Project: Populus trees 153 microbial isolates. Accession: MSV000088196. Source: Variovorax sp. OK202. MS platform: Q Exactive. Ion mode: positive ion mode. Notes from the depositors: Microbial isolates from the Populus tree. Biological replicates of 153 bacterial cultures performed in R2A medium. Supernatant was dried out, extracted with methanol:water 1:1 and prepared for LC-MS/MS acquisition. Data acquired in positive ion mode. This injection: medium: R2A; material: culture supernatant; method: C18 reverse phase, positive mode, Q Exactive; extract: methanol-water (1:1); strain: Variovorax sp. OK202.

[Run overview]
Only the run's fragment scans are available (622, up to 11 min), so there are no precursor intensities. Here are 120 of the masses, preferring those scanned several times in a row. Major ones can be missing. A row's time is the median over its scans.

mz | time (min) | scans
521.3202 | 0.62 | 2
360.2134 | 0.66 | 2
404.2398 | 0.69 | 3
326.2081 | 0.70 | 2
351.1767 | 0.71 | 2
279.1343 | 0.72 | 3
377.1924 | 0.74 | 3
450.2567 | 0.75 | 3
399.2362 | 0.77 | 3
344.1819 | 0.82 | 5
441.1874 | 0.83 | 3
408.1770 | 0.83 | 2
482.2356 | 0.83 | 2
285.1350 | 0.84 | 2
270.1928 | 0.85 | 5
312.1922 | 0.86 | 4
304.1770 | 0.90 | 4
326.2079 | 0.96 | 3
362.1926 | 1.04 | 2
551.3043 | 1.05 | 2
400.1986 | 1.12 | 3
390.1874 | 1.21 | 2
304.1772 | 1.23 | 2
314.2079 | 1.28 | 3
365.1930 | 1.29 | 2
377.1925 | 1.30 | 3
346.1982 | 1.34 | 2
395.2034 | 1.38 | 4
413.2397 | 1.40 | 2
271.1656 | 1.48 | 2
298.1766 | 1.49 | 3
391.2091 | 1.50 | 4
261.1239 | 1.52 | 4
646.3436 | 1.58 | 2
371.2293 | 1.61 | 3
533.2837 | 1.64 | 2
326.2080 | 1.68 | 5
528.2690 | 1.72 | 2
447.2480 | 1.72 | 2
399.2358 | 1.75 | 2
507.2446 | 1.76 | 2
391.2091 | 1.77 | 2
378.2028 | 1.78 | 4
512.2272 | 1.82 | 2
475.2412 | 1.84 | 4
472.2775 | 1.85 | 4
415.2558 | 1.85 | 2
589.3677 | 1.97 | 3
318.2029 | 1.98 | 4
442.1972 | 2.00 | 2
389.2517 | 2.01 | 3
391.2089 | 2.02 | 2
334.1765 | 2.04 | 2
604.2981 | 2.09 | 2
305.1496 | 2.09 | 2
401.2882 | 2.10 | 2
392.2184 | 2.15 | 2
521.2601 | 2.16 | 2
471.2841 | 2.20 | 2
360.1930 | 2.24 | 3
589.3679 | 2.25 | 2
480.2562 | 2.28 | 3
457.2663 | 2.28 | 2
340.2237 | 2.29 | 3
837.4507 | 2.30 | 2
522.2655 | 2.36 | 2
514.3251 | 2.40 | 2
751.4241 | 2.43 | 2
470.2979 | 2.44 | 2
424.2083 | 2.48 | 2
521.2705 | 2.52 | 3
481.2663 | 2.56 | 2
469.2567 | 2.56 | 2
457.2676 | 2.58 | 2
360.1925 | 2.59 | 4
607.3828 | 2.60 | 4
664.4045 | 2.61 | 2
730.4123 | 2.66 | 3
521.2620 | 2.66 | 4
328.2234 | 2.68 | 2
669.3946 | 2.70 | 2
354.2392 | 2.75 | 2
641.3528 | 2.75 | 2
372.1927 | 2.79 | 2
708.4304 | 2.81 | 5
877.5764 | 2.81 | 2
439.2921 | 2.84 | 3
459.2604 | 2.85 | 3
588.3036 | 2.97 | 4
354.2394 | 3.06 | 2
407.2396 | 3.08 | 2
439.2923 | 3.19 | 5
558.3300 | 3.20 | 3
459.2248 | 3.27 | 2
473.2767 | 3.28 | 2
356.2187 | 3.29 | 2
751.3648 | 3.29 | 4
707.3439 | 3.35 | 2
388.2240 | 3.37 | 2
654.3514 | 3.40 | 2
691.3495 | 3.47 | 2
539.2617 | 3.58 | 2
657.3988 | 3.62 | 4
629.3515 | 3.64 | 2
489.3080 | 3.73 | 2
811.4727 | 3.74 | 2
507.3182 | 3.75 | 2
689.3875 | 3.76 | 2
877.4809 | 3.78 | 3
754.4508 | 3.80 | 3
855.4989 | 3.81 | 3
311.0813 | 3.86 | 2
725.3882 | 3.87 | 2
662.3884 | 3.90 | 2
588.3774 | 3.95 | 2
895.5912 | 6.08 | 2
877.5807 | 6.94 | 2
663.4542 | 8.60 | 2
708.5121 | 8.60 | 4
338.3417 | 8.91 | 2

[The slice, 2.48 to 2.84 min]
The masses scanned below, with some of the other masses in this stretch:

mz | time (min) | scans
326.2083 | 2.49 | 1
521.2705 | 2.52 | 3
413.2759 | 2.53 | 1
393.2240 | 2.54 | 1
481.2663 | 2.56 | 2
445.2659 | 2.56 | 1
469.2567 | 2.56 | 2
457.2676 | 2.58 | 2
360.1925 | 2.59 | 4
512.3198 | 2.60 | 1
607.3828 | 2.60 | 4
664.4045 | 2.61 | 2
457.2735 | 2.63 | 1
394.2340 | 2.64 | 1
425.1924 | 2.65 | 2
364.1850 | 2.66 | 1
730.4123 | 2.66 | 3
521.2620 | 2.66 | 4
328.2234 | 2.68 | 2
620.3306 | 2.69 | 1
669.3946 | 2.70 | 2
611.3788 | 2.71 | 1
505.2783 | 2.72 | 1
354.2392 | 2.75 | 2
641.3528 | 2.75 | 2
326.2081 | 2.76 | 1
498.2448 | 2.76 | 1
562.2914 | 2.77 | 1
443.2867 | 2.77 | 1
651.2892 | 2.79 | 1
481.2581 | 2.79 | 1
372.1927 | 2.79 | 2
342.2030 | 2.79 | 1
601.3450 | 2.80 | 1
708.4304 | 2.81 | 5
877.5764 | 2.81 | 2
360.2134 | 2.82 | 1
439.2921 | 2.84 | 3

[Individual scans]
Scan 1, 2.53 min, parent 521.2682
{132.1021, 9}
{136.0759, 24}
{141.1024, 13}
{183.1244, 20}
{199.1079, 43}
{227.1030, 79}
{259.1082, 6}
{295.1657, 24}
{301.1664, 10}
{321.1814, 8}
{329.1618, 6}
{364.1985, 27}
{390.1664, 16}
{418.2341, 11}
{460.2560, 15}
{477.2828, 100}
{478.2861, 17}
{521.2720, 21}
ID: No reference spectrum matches. No formula scored well. Small ions: 141.1024 C7H13N2O+, 136.0759 C8H10NO+, 132.1021 C6H14NO2+. Often a marker: 136.0759 (tyrosine immonium); isomers are possible.

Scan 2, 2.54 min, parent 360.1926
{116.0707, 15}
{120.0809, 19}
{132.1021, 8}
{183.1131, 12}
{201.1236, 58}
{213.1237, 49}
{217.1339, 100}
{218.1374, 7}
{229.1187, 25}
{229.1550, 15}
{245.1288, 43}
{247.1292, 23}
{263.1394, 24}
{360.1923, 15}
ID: Likely Phe-Pro-Pro, NC(Cc1ccccc1)C(=O)N1CCCC1C(=O)N1CCCC1C(=O)O or a close isomer (C19H25N3O4, [M+H]+).
Peak assignments: 116.0707 C5H10NO2+; 132.1021 C6H14NO2+; 183.1131 C9H15N2O2+ (loss of C10H11NO2); 201.1236 C9H17N2O3+ (loss of C10H9NO); 213.1237 C10H17N2O3+ (loss of C9H9NO); 217.1339 C13H17N2O+ (loss of C6H9NO3); 229.1187 C10H17N2O4+ (loss of C9H9N); 229.1550 C11H21N2O3+ (loss of C8H5NO); 245.1288 C14H17N2O2+ (loss of C5H9NO2); 263.1394 C14H19N2O3+ (loss of C5H7NO); 360.1923 C19H26N3O4+ (precursor)

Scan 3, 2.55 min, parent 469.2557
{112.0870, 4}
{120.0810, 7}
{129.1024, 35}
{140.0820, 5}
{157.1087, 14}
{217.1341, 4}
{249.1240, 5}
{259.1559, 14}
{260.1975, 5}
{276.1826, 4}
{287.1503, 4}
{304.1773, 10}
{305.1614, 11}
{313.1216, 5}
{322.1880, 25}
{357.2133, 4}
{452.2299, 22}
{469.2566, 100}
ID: Tentatively Arg-Phe-Phe, NC(N)=NCCCC(N)C(=O)NC(Cc1ccccc1)C(=O)NC(Cc1ccccc1)C(=O)O or a related isomer (C24H32N6O4, [M+H]+).
Peak assignments: 112.0870 C5H10N3+; 140.0820 C6H10N3O+; 157.1087 C6H13N4O+; 217.1341 C13H17N2O+; 249.1240 C13H17N2O3+; 259.1559 C14H19N4O+; 260.1975 C12H26N3O3+; 276.1826 C14H22N5O+ (loss of C10H11NO3); 287.1503 C15H19N4O2+ (loss of C9H14N2O2); 304.1773 C15H22N5O2+ (loss of C9H11NO2); 305.1614 C15H21N4O3+ (loss of C9H12N2O); 322.1880 C15H24N5O3+ (loss of C9H9NO); 452.2299 C24H30N5O4+ (loss of NH3); 469.2566 C24H33N6O4+ (precursor)
Possible structures for C24H32N6O4 [M+H]+ (probability): 39% Arg-Phe-Phe, NC(N)=NCCCC(N)C(=O)NC(Cc1ccccc1)C(=O)NC(Cc1ccccc1)C(=O)O; 5% Phe-Arg-Phe, NC(N)=NCCCC(NC(=O)C(N)Cc1ccccc1)C(=O)NC(Cc1ccccc1)C(=O)O; 56% not listed

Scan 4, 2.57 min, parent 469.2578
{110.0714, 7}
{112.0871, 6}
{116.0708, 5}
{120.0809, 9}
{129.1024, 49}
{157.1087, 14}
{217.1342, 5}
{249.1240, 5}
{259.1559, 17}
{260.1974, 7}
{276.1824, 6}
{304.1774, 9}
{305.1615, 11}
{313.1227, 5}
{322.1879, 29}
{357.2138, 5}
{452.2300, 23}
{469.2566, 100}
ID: Tentatively Arg-Phe-Phe, NC(N)=NCCCC(N)C(=O)NC(Cc1ccccc1)C(=O)NC(Cc1ccccc1)C(=O)O or a related isomer (C24H32N6O4, [M+H]+). Likely class: Polypeptides.
Peak assignments: 110.0714 C5H8N3+; 112.0871 C5H10N3+; 116.0708 C5H10NO2+; 157.1087 C6H13N4O+; 217.1342 C13H17N2O+; 249.1240 C13H17N2O3+; 259.1559 C14H19N4O+; 260.1974 C12H26N3O3+; 276.1824 C14H22N5O+ (loss of C10H11NO3); 304.1774 C15H22N5O2+ (loss of C9H11NO2); 305.1615 C15H21N4O3+ (loss of C9H12N2O); 322.1879 C15H24N5O3+ (loss of C9H9NO); 452.2300 C24H30N5O4+ (loss of NH3); 469.2566 C24H33N6O4+ (precursor)
Possible structures for C24H32N6O4 [M+H]+ (probability): 39% Arg-Phe-Phe, NC(N)=NCCCC(N)C(=O)NC(Cc1ccccc1)C(=O)NC(Cc1ccccc1)C(=O)O; 5% Phe-Arg-Phe, NC(N)=NCCCC(NC(=O)C(N)Cc1ccccc1)C(=O)NC(Cc1ccccc1)C(=O)O; 56% not listed

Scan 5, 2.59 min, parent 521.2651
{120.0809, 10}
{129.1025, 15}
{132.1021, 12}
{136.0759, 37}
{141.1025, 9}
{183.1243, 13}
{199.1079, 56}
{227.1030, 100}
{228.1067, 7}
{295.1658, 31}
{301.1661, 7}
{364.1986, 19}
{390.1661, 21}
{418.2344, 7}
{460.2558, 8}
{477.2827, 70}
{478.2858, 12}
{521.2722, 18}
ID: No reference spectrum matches. No formula scored well. Small ions: 141.1025 C7H13N2O+, 136.0759 C8H10NO+, 132.1021 C6H14NO2+. Often a marker: 136.0759 (tyrosine immonium); isomers are possible.

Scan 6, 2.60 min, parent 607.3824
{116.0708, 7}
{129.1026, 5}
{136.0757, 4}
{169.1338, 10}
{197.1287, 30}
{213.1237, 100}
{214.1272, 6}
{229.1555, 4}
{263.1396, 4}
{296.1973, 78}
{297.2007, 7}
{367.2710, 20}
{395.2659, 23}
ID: Tentatively CC(C)C(NC(=O)C1CCCN1)C(=O)NC(C(=O)NC(C(=O)N1CCCC1C(=O)N1CCCC1C(=O)O)C(C)C)C(C)C or a related isomer (C30H50N6O7, [M+H]+). Likely class: Polypeptides.
Peak assignments: 116.0708 C5H10NO2+; 136.0757 C8H10NO+; 169.1338 C9H17N2O+; 197.1287 C10H17N2O2+; 213.1237 C10H17N2O3+; 229.1555 C11H21N2O3+; 263.1396 C14H19N2O3+; 296.1973 C15H26N3O3+; 367.2710 C19H35N4O3+; 395.2659 C20H35N4O4+

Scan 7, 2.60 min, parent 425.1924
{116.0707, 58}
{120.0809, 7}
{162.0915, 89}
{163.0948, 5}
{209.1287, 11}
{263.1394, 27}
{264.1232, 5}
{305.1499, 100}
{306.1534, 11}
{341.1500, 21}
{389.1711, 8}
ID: Likely formula C20H28N2O8 ([M+H]+, ion C20H29N2O8+).
Peak assignments: 116.0707 C5H10NO2+; 162.0915 C10H12NO+; 209.1287 C11H17N2O2+; 263.1394 C14H19N2O3+ (loss of C6H10O5); 264.1232 C14H18NO4+ (loss of C6H11NO4); 305.1499 C16H21N2O4+ (loss of C4H8O4); 341.1500 C19H21N2O4+; 389.1711 C20H25N2O6+ (loss of 2 H2O)

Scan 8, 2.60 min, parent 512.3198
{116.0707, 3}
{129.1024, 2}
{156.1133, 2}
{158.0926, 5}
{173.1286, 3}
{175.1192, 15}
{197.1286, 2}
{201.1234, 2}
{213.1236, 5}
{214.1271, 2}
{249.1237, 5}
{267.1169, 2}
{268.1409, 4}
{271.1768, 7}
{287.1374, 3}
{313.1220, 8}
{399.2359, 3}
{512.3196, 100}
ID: Likely formula C23H41N7O6 ([M+H]+, ion C23H42N7O6+).
Peak assignments: 116.0707 C5H10NO2+; 156.1133 C7H14N3O+; 158.0926 C6H12N3O2+; 173.1286 C8H17N2O2+; 175.1192 C6H15N4O2+; 197.1286 C10H17N2O2+; 201.1234 C9H17N2O3+; 213.1236 C10H17N2O3+; 249.1237 C13H17N2O3+; 268.1409 C11H18N5O3+; 271.1768 C12H23N4O3+; 287.1374 C13H21NO6+•; 399.2359 C17H31N6O5+ (loss of C6H11NO); 512.3196 C23H42N7O6+ (precursor)

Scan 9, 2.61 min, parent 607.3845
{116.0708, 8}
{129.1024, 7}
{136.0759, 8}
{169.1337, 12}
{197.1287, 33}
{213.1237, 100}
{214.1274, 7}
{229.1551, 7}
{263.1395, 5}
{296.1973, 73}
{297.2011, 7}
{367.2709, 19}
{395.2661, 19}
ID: Tentatively CC(C)C(NC(=O)C1CCCN1)C(=O)NC(C(=O)NC(C(=O)N1CCCC1C(=O)N1CCCC1C(=O)O)C(C)C)C(C)C or a related isomer (C30H50N6O7, [M+H]+).
Peak assignments: 116.0708 C5H10NO2+; 136.0759 C8H10NO+; 169.1337 C9H17N2O+; 197.1287 C10H17N2O2+; 213.1237 C10H17N2O3+; 229.1551 C11H21N2O3+; 263.1395 C14H19N2O3+; 296.1973 C15H26N3O3+; 367.2709 C19H35N4O3+; 395.2661 C20H35N4O4+

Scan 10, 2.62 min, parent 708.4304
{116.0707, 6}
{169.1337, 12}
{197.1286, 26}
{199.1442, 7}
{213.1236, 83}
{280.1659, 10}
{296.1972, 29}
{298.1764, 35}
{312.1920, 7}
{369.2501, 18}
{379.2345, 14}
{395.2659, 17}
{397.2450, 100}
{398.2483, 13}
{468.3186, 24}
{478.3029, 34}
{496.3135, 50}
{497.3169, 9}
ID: Likely CC(C)C(NC(=O)C(NC(=O)C1CCCN1C(=O)C(N)C(C)O)C(C)C)C(=O)NC(C(=O)N1CCCC1C(=O)N1CCCC1C(=O)O)C(C)C or a close isomer (C34H57N7O9, [M+H]+).
Peak assignments: 116.0707 C5H10NO2+; 169.1337 C9H17N2O+; 197.1286 C10H17N2O2+; 199.1442 C10H19N2O2+; 213.1236 C10H17N2O3+; 280.1659 C14H22N3O3+; 296.1972 C15H26N3O3+; 298.1764 C14H24N3O4+; 312.1920 C15H26N3O4+; 496.3135 C24H42N5O6+

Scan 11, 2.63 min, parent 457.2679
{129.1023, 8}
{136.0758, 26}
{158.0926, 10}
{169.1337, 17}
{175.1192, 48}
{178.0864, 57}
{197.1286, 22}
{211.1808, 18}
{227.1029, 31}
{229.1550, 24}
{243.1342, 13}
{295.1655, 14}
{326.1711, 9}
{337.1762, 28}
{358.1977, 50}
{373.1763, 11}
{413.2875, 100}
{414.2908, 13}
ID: Tentative composition C21H37N4O7+. A better scan would help confirm this.
Peak assignments: 136.0758 C8H10NO+; 158.0926 C6H12N3O2+; 169.1337 C9H17N2O+; 175.1192 C6H15N4O2+; 178.0864 C10H12NO2+; 197.1286 C10H17N2O2+; 211.1808 C12H23N2O+; 227.1029 C10H15N2O4+; 229.1550 C11H21N2O3+; 243.1342 C11H19N2O4+; 295.1655 C15H23N2O4+ (loss of C6H14N2O3); 326.1711 C15H24N3O5+ (loss of C6H13NO2); 337.1762 C17H25N2O5+ (loss of C4H12N2O2); 358.1977 C16H28N3O6+ (loss of C5H9NO)

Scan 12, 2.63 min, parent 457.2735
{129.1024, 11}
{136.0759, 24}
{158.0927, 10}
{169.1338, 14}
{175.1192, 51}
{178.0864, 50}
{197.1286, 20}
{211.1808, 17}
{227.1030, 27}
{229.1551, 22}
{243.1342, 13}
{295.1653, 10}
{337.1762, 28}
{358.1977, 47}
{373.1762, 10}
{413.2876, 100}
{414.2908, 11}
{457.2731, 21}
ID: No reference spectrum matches. No formula scored well. Small ions: 169.1338 C9H17N2O+, 158.0927 C6H12N3O2+, 136.0759 C8H10NO+. Often a marker: 136.0759 (tyrosine immonium); isomers are possible.

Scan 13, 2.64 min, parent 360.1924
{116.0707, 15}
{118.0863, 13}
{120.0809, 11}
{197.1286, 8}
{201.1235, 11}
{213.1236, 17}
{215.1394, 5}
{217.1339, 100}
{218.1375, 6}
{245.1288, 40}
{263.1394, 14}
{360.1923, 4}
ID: Tentatively Pro-Phe-Pro, O=C(NC(Cc1ccccc1)C(=O)N1CCCC1C(=O)O)C1CCCN1 or a related isomer (C19H25N3O4, [M+H]+). Likely class: Polypeptides.
Peak assignments: 116.0707 C5H10NO2+; 118.0863 C5H12NO2+; 197.1286 C10H17N2O2+ (loss of C9H9NO2); 201.1235 C9H17N2O3+ (loss of C10H9NO); 213.1236 C10H17N2O3+ (loss of C9H9NO); 215.1394 C10H19N2O3+ (loss of C9H7NO); 217.1339 C13H17N2O+ (loss of C6H9NO3); 245.1288 C14H17N2O2+ (loss of C5H9NO2); 263.1394 C14H19N2O3+ (loss of C5H7NO); 360.1923 C19H26N3O4+ (precursor)
Possible structures for C19H25N3O4 [M+H]+ (probability): 28% Pro-Phe-Pro, O=C(NC(Cc1ccccc1)C(=O)N1CCCC1C(=O)O)C1CCCN1; 22% Phe-Pro-Pro, NC(Cc1ccccc1)C(=O)N1CCCC1C(=O)N1CCCC1C(=O)O; 50% not listed

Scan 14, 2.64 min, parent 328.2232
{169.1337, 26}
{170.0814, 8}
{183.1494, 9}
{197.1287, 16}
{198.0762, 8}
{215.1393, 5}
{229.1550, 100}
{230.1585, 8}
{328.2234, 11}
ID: Likely formula C16H29N3O4 ([M+H]+, ion C16H30N3O4+).
Peak assignments: 169.1337 C9H17N2O+ (loss of C7H13NO3); 170.0814 C8H12NO3+ (loss of C8H18N2O); 183.1494 C10H19N2O+ (loss of C6H11NO3); 197.1287 C10H17N2O2+ (loss of C6H13NO2); 198.0762 C9H12NO4+ (loss of C7H18N2); 215.1393 C10H19N2O3+ (loss of C6H11NO); 229.1550 C11H21N2O3+ (loss of C5H9NO); 328.2234 C16H30N3O4+ (precursor)
Possible structures for C16H29N3O4 [M+H]+ (probability): 19% Diprotin B, CC(C)CC(NC(=O)C1CCCN1C(=O)C(N)C(C)C)C(=O)O; 9% CCC(C)C(NC(=O)C1CCCN1C(=O)C(N)C(C)C)C(=O)O; 72% not listed

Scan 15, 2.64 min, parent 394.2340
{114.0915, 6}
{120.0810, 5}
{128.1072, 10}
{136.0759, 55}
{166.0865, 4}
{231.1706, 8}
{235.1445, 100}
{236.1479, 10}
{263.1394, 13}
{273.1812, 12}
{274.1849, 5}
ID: Likely formula C20H31N3O5 ([M+H]+, ion C20H32N3O5+).
Peak assignments: 114.0915 C6H12NO+; 128.1072 C7H14NO+; 136.0759 C8H10NO+; 166.0865 C9H12NO2+; 231.1706 C11H23N2O3+ (loss of C9H9NO2); 235.1445 C13H19N2O2+ (loss of C7H13NO3); 263.1394 C14H19N2O3+ (loss of C6H13NO2); 273.1812 C13H25N2O4+ (loss of C7H7NO)
Possible structures for C20H31N3O5 [M+H]+ (probability): 11% Tyr-Val-Leu, CC(C)CC(NC(=O)C(NC(=O)C(N)Cc1ccc(O)cc1)C(C)C)C(=O)O; 7% Tyr-Val-Ile, CCC(C)C(NC(=O)C(NC(=O)C(N)Cc1ccc(O)cc1)C(C)C)C(=O)O; 82% not listed

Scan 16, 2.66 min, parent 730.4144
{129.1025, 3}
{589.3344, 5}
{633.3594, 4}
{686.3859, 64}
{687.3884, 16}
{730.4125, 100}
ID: Tentatively CC(C)C(NC(=O)C(NC(=O)C1CCCN1C(=O)C(N)C(C)O)C(C)C)C(=O)NC(C(=O)N1CCCC1C(=O)N1CCCC1C(=O)O)C(C)C or a related isomer (C34H57N7O9, [M+Na]+). Another ion of the same compound would help confirm this.

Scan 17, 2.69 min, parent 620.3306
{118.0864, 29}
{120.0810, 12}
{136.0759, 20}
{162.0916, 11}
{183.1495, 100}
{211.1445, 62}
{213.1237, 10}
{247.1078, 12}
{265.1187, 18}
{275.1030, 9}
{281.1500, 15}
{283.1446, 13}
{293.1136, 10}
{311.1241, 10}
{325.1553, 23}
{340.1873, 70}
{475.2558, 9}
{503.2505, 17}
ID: Likely formula C30H45N5O9 ([M+H]+, ion C30H46N5O9+).
Peak assignments: 118.0864 C5H12NO2+; 136.0759 C8H10NO+; 162.0916 C10H12NO+; 183.1495 C10H19N2O+; 211.1445 C11H19N2O2+; 213.1237 C10H17N2O3+; 247.1078 C13H15N2O3+; 265.1187 C13H17N2O4+; 275.1030 C14H15N2O4+; 281.1500 C14H21N2O4+; 283.1446 C17H19N2O2+; 293.1136 C14H17N2O5+; 311.1241 C14H19N2O6+; 325.1553 C19H21N2O3+; 340.1873 C16H26N3O5+; 475.2558 C24H35N4O6+ (loss of C6H11NO3); 503.2505 C25H35N4O7+ (loss of C5H11NO2)

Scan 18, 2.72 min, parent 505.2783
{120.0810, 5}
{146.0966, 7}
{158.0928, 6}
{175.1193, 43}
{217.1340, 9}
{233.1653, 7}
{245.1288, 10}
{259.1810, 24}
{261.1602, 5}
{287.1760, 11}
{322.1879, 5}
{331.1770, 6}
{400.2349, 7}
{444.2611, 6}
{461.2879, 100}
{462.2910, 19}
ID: Tentative composition C24H37N6O6+.
Peak assignments: 146.0966 C10H12N+; 158.0928 C6H12N3O2+; 175.1193 C6H15N4O2+; 217.1340 C13H17N2O+; 233.1653 C14H21N2O+; 245.1288 C14H17N2O2+; 259.1810 C16H23N2O+; 261.1602 C15H21N2O2+; 287.1760 C17H23N2O2+; 322.1879 C15H24N5O3+ (loss of C9H13NO3); 331.1770 C17H23N4O3+ (loss of C7H14N2O3); 400.2349 C21H30N5O3+ (loss of C3H7NO3); 444.2611 C23H34N5O4+ (loss of CH3NO2); 461.2879 C23H37N6O4+ (loss of CO2)

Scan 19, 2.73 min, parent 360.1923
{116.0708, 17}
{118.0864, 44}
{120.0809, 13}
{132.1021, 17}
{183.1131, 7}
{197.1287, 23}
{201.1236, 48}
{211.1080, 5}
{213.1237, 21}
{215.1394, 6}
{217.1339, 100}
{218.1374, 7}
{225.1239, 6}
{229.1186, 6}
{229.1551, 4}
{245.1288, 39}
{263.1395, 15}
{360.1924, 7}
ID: Tentatively Pro-Phe-Pro, O=C(NC(Cc1ccccc1)C(=O)N1CCCC1C(=O)O)C1CCCN1 or a related isomer (C19H25N3O4, [M+H]+).
Peak assignments: 116.0708 C5H10NO2+; 118.0864 C5H12NO2+; 132.1021 C6H14NO2+; 183.1131 C9H15N2O2+ (loss of C10H11NO2); 197.1287 C10H17N2O2+ (loss of C9H9NO2); 201.1236 C9H17N2O3+ (loss of C10H9NO); 211.1080 C10H15N2O3+ (loss of C9H11NO); 213.1237 C10H17N2O3+ (loss of C9H9NO); 215.1394 C10H19N2O3+ (loss of C9H7NO); 217.1339 C13H17N2O+ (loss of C6H9NO3); 225.1239 C11H17N2O3+ (loss of C8H9NO); 229.1186 C10H17N2O4+ (loss of C9H9N); 229.1551 C11H21N2O3+ (loss of C8H5NO); 245.1288 C14H17N2O2+ (loss of C5H9NO2); 263.1395 C14H19N2O3+ (loss of C5H7NO); 360.1924 C19H26N3O4+ (precursor)
Possible structures for C19H25N3O4 [M+H]+ (probability): 28% Pro-Phe-Pro, O=C(NC(Cc1ccccc1)C(=O)N1CCCC1C(=O)O)C1CCCN1; 22% Phe-Pro-Pro, NC(Cc1ccccc1)C(=O)N1CCCC1C(=O)N1CCCC1C(=O)O; 50% not listed

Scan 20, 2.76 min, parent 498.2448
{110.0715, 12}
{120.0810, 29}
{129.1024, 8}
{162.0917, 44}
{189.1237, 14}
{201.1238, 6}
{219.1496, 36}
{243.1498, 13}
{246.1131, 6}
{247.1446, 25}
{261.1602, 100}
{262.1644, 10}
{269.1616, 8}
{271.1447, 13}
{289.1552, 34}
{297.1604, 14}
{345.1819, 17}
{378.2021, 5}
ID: Likely formula C23H35N3O9 ([M+H]+, ion C23H36N3O9+).
Peak assignments: 110.0715 C5H8N3+; 162.0917 C10H12NO+; 189.1237 C8H17N2O3+; 201.1238 C9H17N2O3+; 219.1496 C13H19N2O+; 243.1498 C15H19N2O+; 246.1131 C14H16NO3+; 247.1446 C14H19N2O2+; 261.1602 C15H21N2O2+; 271.1447 C16H19N2O2+; 289.1552 C16H21N2O3+; 345.1819 C19H25N2O4+ (loss of C4H11NO5); 378.2021 C19H28N3O5+ (loss of C4H8O4)

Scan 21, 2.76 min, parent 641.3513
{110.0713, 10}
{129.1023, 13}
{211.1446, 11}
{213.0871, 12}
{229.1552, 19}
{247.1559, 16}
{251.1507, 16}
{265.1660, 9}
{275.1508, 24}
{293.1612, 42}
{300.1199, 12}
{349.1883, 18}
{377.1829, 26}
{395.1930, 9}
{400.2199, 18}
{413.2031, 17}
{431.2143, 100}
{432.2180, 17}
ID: Likely formula C29H48N6O10 ([M+H]+, ion C29H49N6O10+). A better scan would help confirm this.
Peak assignments: 110.0713 C5H8N3+; 211.1446 C11H19N2O2+; 213.0871 C9H13N2O4+; 229.1552 C11H21N2O3+; 247.1559 C13H19N4O+; 251.1507 C12H19N4O2+; 265.1660 C13H21N4O2+; 275.1508 C14H19N4O2+; 293.1612 C14H21N4O3+; 300.1199 C12H18N3O6+; 349.1883 C17H25N4O4+; 377.1829 C18H25N4O5+; 400.2199 C17H30N5O6+; 413.2031 C18H29N4O7+; 431.2143 C18H31N4O8+

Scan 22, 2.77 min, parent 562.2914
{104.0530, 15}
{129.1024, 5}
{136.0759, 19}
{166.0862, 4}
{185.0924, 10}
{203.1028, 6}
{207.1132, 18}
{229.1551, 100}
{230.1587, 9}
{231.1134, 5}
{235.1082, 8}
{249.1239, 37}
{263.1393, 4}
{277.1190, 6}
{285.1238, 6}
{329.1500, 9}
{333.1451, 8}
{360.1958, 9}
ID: Likely formula C24H43N5O8S ([M+H]+, ion C24H44N5O8S+). A better scan would help confirm this.
Peak assignments: 104.0530 C4H10NS+; 136.0759 C8H10NO+; 166.0862 C9H12NO2+; 185.0924 C8H13N2O3+; 203.1028 C8H15N2O4+; 207.1132 C11H15N2O2+; 229.1551 C11H21N2O3+; 231.1134 C13H15N2O2+; 235.1082 C12H15N2O3+; 249.1239 C13H17N2O3+; 263.1393 C14H19N2O3+; 277.1190 C14H17N2O4+; 329.1500 C10H25N4O6S+; 333.1451 C9H25N4O7S+; 360.1958 C16H30N3O4S+

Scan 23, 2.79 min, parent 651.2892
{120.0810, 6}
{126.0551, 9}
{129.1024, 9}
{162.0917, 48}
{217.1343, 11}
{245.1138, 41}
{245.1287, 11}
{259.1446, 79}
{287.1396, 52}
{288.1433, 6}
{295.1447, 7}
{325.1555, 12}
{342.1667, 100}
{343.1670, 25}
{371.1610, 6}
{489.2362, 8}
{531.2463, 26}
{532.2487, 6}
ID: Tentative composition C30H43N4O12+.
Peak assignments: 126.0551 C6H8NO2+; 162.0917 C10H12NO+; 217.1343 C13H17N2O+; 245.1138 C10H17N2O5+; 245.1287 C14H17N2O2+; 259.1446 C15H19N2O2+; 287.1396 C16H19N2O3+; 295.1447 C18H19N2O2+; 325.1555 C19H21N2O3+; 342.1667 C15H24N3O6+; 343.1670 C22H21N3O+•; 371.1610 C20H23N2O5+; 531.2463 C26H35N4O8+ (loss of C4H8O4)

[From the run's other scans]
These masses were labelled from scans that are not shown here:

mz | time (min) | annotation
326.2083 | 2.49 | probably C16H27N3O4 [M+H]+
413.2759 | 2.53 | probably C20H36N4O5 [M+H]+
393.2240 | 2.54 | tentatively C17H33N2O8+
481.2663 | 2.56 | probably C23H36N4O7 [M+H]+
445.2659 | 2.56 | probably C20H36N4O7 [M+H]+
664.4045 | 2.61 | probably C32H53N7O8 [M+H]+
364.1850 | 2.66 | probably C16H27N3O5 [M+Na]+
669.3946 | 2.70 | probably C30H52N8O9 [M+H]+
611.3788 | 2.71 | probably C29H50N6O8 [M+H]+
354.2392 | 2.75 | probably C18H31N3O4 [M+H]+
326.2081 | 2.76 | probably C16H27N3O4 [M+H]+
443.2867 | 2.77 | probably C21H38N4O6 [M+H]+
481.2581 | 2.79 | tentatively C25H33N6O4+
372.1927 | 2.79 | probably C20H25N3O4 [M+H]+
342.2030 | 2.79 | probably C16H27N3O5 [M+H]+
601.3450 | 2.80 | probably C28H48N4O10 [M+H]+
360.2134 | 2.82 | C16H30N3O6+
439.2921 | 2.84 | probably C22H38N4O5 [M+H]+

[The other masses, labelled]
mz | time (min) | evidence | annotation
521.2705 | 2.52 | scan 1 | unlabelled
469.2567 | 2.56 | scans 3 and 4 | tentatively Arg-Phe-Phe or an isomer, C24H32N6O4 [M+H]+
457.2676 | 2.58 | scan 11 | tentatively C21H37N4O7+
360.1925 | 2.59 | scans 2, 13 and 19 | likely Phe-Pro-Pro or an isomer, C19H25N3O4 [M+H]+
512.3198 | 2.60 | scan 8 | probably C23H41N7O6 [M+H]+
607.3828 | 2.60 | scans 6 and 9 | tentatively CC(C)C(NC(=O)C1CCCN1)C(=O)NC(C(=O)NC(C(=O)N1CCCC1C(=O)N1CCCC1C(=O)O)C(C)C)C(C)C or an isomer, C30H50N6O7 [M+H]+
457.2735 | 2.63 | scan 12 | unlabelled
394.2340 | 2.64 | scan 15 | probably C20H31N3O5 [M+H]+
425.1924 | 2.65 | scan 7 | probably C20H28N2O8 [M+H]+
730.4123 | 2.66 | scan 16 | tentatively CC(C)C(NC(=O)C(NC(=O)C1CCCN1C(=O)C(N)C(C)O)C(C)C)C(=O)NC(C(=O)N1CCCC1C(=O)N1CCCC1C(=O)O)C(C)C or an isomer, C34H57N7O9 [M+Na]+
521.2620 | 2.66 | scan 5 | unlabelled
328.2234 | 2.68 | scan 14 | probably C16H29N3O4 [M+H]+
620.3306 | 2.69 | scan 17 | probably C30H45N5O9 [M+H]+
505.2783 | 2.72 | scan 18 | tentatively C24H37N6O6+
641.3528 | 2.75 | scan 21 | probably C29H48N6O10 [M+H]+
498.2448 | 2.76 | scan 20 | probably C23H35N3O9 [M+H]+
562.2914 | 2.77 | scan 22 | probably C24H43N5O8S [M+H]+
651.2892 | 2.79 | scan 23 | tentatively C30H43N4O12+
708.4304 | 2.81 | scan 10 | likely CC(C)C(NC(=O)C(NC(=O)C1CCCN1C(=O)C(N)C(C)O)C(C)C)C(=O)NC(C(=O)N1CCCC1C(=O)N1CCCC1C(=O)O)C(C)C or an isomer, C34H57N7O9 [M+H]+
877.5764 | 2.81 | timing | probably [2M+H]+ of the molecule that gives 439.2921 (C22H38N4O5)

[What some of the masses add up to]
- At 2.84 min, 2 masses probably come from one molecule, C22H38N4O5: 439.2921 [M+H]+ and 877.5764 [2M+H]+.